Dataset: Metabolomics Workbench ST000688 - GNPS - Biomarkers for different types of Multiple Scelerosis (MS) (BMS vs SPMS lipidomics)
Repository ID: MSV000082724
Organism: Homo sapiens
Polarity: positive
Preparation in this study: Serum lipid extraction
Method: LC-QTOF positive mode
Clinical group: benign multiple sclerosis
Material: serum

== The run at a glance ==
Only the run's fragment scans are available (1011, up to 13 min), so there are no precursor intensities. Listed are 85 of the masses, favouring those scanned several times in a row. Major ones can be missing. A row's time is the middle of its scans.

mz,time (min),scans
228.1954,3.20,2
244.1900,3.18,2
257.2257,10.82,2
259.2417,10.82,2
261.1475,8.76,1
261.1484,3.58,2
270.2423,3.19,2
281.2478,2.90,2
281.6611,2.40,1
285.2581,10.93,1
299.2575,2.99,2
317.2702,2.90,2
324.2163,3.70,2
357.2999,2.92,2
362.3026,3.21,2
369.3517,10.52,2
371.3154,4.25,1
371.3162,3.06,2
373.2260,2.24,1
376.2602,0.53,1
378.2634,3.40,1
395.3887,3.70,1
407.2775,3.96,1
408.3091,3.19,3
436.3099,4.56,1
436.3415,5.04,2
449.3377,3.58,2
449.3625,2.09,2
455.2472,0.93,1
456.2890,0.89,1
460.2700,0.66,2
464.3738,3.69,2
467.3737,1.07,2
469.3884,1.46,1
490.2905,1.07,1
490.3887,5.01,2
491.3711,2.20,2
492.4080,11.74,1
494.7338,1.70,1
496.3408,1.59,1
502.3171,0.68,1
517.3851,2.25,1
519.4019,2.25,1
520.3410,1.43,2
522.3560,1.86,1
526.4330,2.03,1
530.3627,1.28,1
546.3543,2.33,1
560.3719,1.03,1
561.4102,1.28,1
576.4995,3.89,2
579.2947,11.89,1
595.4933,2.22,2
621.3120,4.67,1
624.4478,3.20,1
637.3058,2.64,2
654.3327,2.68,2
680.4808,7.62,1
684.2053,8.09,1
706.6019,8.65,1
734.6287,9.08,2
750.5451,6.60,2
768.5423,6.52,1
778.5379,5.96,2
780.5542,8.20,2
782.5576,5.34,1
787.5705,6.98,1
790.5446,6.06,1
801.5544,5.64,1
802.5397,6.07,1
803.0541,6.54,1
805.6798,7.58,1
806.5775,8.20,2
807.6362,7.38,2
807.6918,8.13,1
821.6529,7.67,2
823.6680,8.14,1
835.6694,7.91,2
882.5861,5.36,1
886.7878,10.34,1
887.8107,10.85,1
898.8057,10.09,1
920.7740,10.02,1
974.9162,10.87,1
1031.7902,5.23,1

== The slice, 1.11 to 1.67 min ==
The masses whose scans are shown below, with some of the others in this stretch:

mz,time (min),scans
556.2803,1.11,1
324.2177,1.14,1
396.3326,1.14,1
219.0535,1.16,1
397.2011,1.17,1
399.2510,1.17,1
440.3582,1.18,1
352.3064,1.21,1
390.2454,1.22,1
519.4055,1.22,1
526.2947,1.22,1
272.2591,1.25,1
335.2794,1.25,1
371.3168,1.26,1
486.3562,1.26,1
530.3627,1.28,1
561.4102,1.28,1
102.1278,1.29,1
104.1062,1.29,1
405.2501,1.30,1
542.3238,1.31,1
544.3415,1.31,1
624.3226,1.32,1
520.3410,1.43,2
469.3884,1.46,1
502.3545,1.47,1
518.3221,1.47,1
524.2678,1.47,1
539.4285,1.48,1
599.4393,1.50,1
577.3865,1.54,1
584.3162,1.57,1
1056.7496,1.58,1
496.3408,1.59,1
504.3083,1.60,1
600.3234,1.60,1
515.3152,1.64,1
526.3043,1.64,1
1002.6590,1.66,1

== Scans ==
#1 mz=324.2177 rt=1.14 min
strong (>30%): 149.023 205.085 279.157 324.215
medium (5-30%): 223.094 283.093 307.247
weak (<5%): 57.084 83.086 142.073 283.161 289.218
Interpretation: Ion formula C18H30NO4+; adduct and structure open. A better scan would help confirm this. (p = 0.93).
Annotated peaks:
149.023 = C8H5O3+
223.094 = C12H15O4+
279.157 = C16H23O4+ (C2H7N lost)
324.215 = C18H30NO4+ precursor

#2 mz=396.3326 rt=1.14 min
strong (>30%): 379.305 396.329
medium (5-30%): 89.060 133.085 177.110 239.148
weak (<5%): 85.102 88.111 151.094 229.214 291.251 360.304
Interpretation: [M+NH4]+ of C20H42O6; a weak lead is 2-[2-[2-[2-(2-decoxyethoxy)ethoxy]ethoxy]ethoxy]ethanol, CCCCCCCCCCOCCOCCOCCOCCOCCO or something close to it. (p = 0.50). Likely class: Organooxygen compounds.
Structure candidates for C20H42O6 [M+NH4]+, most likely first:
2-[2-[2-[2-(2-decoxyethoxy)ethoxy]ethoxy]ethoxy]ethanol, CCCCCCCCCCOCCOCCOCCOCCOCCO, p=35%
CC(C)CCCCCCCOCCOCCOCCOCCOCCO, p=11%
CCCCCCC(C)CCOCCOCCOCCOCCOCCO, p=5%
CCCCC(C)CCCCOCCOCCOCCOCCOCCO, p=5%
CCCCCCCC(C)COCCOCCOCCOCCOCCO, p=5%
not listed, p=39%
Annotated peaks:
85.102 = C6H13+
89.060 = C4H9O2+
133.085 = C6H13O3+
177.110 = C8H17O4+
239.148 = C10H23O6+
379.305 = C20H43O6+ (NH3 lost)
396.329 = C20H46NO6+ precursor

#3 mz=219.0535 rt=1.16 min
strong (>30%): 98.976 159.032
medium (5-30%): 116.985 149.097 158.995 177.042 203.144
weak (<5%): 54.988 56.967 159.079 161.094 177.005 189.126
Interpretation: Reads as metal adduct ion. (p = 0.60)

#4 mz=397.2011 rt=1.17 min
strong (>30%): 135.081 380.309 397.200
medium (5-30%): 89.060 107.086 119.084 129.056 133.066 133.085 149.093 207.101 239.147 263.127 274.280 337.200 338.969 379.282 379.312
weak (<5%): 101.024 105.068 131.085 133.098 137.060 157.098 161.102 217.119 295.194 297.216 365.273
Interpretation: Best ion formula, uncertain: C24H29O5+. A better scan would help confirm this.

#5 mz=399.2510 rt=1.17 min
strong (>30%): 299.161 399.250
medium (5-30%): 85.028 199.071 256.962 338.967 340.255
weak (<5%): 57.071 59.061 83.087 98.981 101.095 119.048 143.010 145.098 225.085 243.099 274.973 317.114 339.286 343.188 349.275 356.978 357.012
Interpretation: Tri(butoxyethyl)phosphate, CCCCOCCOP(=O)(OCCOCCCC)OCCOCCCC; C18H39O7P, [M+H]+. No standard was run.

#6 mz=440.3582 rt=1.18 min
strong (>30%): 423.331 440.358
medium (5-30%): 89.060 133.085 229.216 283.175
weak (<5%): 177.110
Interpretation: [M+NH4]+ of C22H46O7; a weak lead is CCCCCCCCCCOCCOCCOCCOCCOCCOCCO or something close to it. (p = 0.54).
Annotated peaks:
89.060 = C4H9O2+
133.085 = C6H13O3+
229.216 = C14H29O2+
283.175 = C12H27O7+
423.331 = C22H47O7+ (NH3 lost)
440.358 = C22H50NO7+ precursor

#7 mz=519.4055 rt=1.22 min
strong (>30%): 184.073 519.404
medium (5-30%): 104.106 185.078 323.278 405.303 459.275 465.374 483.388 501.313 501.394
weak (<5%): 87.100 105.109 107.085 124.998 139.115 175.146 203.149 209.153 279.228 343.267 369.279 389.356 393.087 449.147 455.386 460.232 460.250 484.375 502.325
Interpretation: Mass differences fit H2O to 501.394. Fragments with one fitting formula: 104.106 C5H14NO+. Commonly read as 104.106 (choline), though other structures fit.

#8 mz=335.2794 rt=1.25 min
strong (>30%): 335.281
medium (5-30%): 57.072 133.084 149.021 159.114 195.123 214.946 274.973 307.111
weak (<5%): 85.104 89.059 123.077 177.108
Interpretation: Best ion formula, uncertain: C18H39O5+.

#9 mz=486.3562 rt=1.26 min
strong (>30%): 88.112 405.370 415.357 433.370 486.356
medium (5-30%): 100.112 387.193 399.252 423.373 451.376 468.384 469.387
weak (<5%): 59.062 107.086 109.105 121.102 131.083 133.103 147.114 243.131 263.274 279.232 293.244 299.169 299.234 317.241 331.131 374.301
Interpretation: Fragments with one fitting formula: 121.102 C9H13+, 107.086 C8H11+, 100.112 C6H14N+, 88.112 C5H14N+.

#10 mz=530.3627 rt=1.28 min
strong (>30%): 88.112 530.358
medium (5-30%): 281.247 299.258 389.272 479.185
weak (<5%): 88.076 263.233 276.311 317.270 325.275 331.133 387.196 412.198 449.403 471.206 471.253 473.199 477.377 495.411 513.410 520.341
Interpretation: Fragments with one fitting formula: 88.112 C5H14N+. Tentative formulas, best first: C35H48NO3+ 0.15.

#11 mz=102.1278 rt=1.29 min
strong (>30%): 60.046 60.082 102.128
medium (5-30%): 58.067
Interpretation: Best ion formula, uncertain: C6H16N+.

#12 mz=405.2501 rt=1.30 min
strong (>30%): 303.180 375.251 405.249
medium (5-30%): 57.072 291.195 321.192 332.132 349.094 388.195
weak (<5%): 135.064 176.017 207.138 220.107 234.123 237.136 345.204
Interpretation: Ion C21H33N4O4+, likely [M+H]+ of C21H32N4O4; structure open.

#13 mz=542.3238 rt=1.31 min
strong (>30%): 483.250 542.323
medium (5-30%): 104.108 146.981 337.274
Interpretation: Ion C26H50NNaO7P+, likely [M+Na]+ of C26H50NO7P; structure open. (p = 0.97).
Annotated peaks:
104.108 = C5H14NO+
146.981 = C2H5NaO4P+
337.274 = C21H37O3+
483.250 = C23H41NaO7P+ (C3H9N lost)
542.323 = C26H50NNaO7P+ precursor

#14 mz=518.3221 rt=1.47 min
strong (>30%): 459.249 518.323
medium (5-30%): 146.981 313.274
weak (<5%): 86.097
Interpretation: A weak lead: LPC 16:0, C24H50NO7P, [M+Na]+. (p = 0.64).
Annotated peaks:
146.981 = C2H5NaO4P+
313.274 = C19H37O3+
459.249 = C21H41NaO7P+ (C3H9N lost)
518.323 = C24H50NNaO7P+ precursor

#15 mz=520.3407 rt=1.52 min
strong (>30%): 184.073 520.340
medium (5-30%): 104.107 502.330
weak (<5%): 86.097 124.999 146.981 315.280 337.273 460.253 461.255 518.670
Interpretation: A weak lead: LPC 18:2, C26H50NO7P, [M+H]+. (p = 0.57).
Annotated peaks:
86.097 = C5H12N+
104.107 = C5H14NO+
124.999 = C2H6O4P+
184.073 = C5H15NO4P+
502.330 = C26H49NO6P+ (H2O lost)
520.340 = C26H51NO7P+ precursor

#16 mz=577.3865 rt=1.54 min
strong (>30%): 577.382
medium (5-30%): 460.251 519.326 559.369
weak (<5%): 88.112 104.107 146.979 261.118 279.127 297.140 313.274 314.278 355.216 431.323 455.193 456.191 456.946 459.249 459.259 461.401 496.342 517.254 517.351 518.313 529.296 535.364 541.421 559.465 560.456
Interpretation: Mass differences fit C3H9N to 518.313, C6H10O4 to 431.323. Fragments with one fitting formula: 88.112 C5H14N+.

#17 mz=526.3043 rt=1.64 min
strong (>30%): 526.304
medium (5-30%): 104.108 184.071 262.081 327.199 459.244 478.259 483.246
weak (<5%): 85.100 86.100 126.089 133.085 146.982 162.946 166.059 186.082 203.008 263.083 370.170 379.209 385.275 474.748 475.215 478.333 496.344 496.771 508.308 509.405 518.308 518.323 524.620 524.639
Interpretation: Fragments with one fitting formula: 104.108 C5H14NO+, 85.100 C6H13+. Commonly read as 104.108 (choline), though other structures fit.

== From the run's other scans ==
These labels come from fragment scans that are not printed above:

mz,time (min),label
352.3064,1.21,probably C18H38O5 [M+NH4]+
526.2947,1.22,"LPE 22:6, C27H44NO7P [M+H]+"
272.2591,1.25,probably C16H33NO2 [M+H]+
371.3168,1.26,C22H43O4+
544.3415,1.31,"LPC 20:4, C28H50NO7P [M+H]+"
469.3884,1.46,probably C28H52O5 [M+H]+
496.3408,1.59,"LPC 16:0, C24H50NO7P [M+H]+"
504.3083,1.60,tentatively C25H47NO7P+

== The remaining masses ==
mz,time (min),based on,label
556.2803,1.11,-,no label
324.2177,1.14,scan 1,probably C18H30NO4+
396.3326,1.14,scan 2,"tentatively 2-[2-[2-[2-(2-decoxyethoxy)ethoxy]ethoxy]ethoxy]ethanol or an isomer, C20H42O6 [M+NH4]+, usually a lab contaminant"
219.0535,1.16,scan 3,probably a metal adduct ion
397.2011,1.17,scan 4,tentatively C24H29O5+
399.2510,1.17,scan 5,"likely Tri(butoxyethyl)phosphate, C18H39O7P [M+H]+, usually a lab contaminant"
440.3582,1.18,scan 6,"tentatively CCCCCCCCCCOCCOCCOCCOCCOCCOCCO or an isomer, C22H46O7 [M+NH4]+, usually a lab contaminant"
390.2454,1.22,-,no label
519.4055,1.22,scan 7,no label
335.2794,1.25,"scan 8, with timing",probably [M+H]+ of the molecule that gives 352.3064 (C18H38O5)
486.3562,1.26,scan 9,no label
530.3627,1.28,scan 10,no label
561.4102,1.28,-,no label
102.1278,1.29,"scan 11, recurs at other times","tentatively C6H16N+ (perhaps background, or a peak's tail)"
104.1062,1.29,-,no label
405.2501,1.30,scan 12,probably C21H32N4O4 [M+H]+
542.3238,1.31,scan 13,probably C26H50NO7P [M+Na]+
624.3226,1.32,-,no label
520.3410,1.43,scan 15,"tentatively LPC 18:2, C26H50NO7P [M+H]+"
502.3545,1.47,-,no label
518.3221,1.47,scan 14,"tentatively LPC 16:0, C24H50NO7P [M+Na]+"
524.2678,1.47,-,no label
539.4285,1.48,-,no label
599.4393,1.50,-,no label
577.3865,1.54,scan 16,no label
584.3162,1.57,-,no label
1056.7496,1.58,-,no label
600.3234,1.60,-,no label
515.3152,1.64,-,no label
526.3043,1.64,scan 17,no label
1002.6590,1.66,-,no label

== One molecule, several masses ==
- At 1.21 min, 2 masses probably come from one molecule, C18H38O5: 352.3064 [M+NH4]+ and 335.2794 [M+H]+.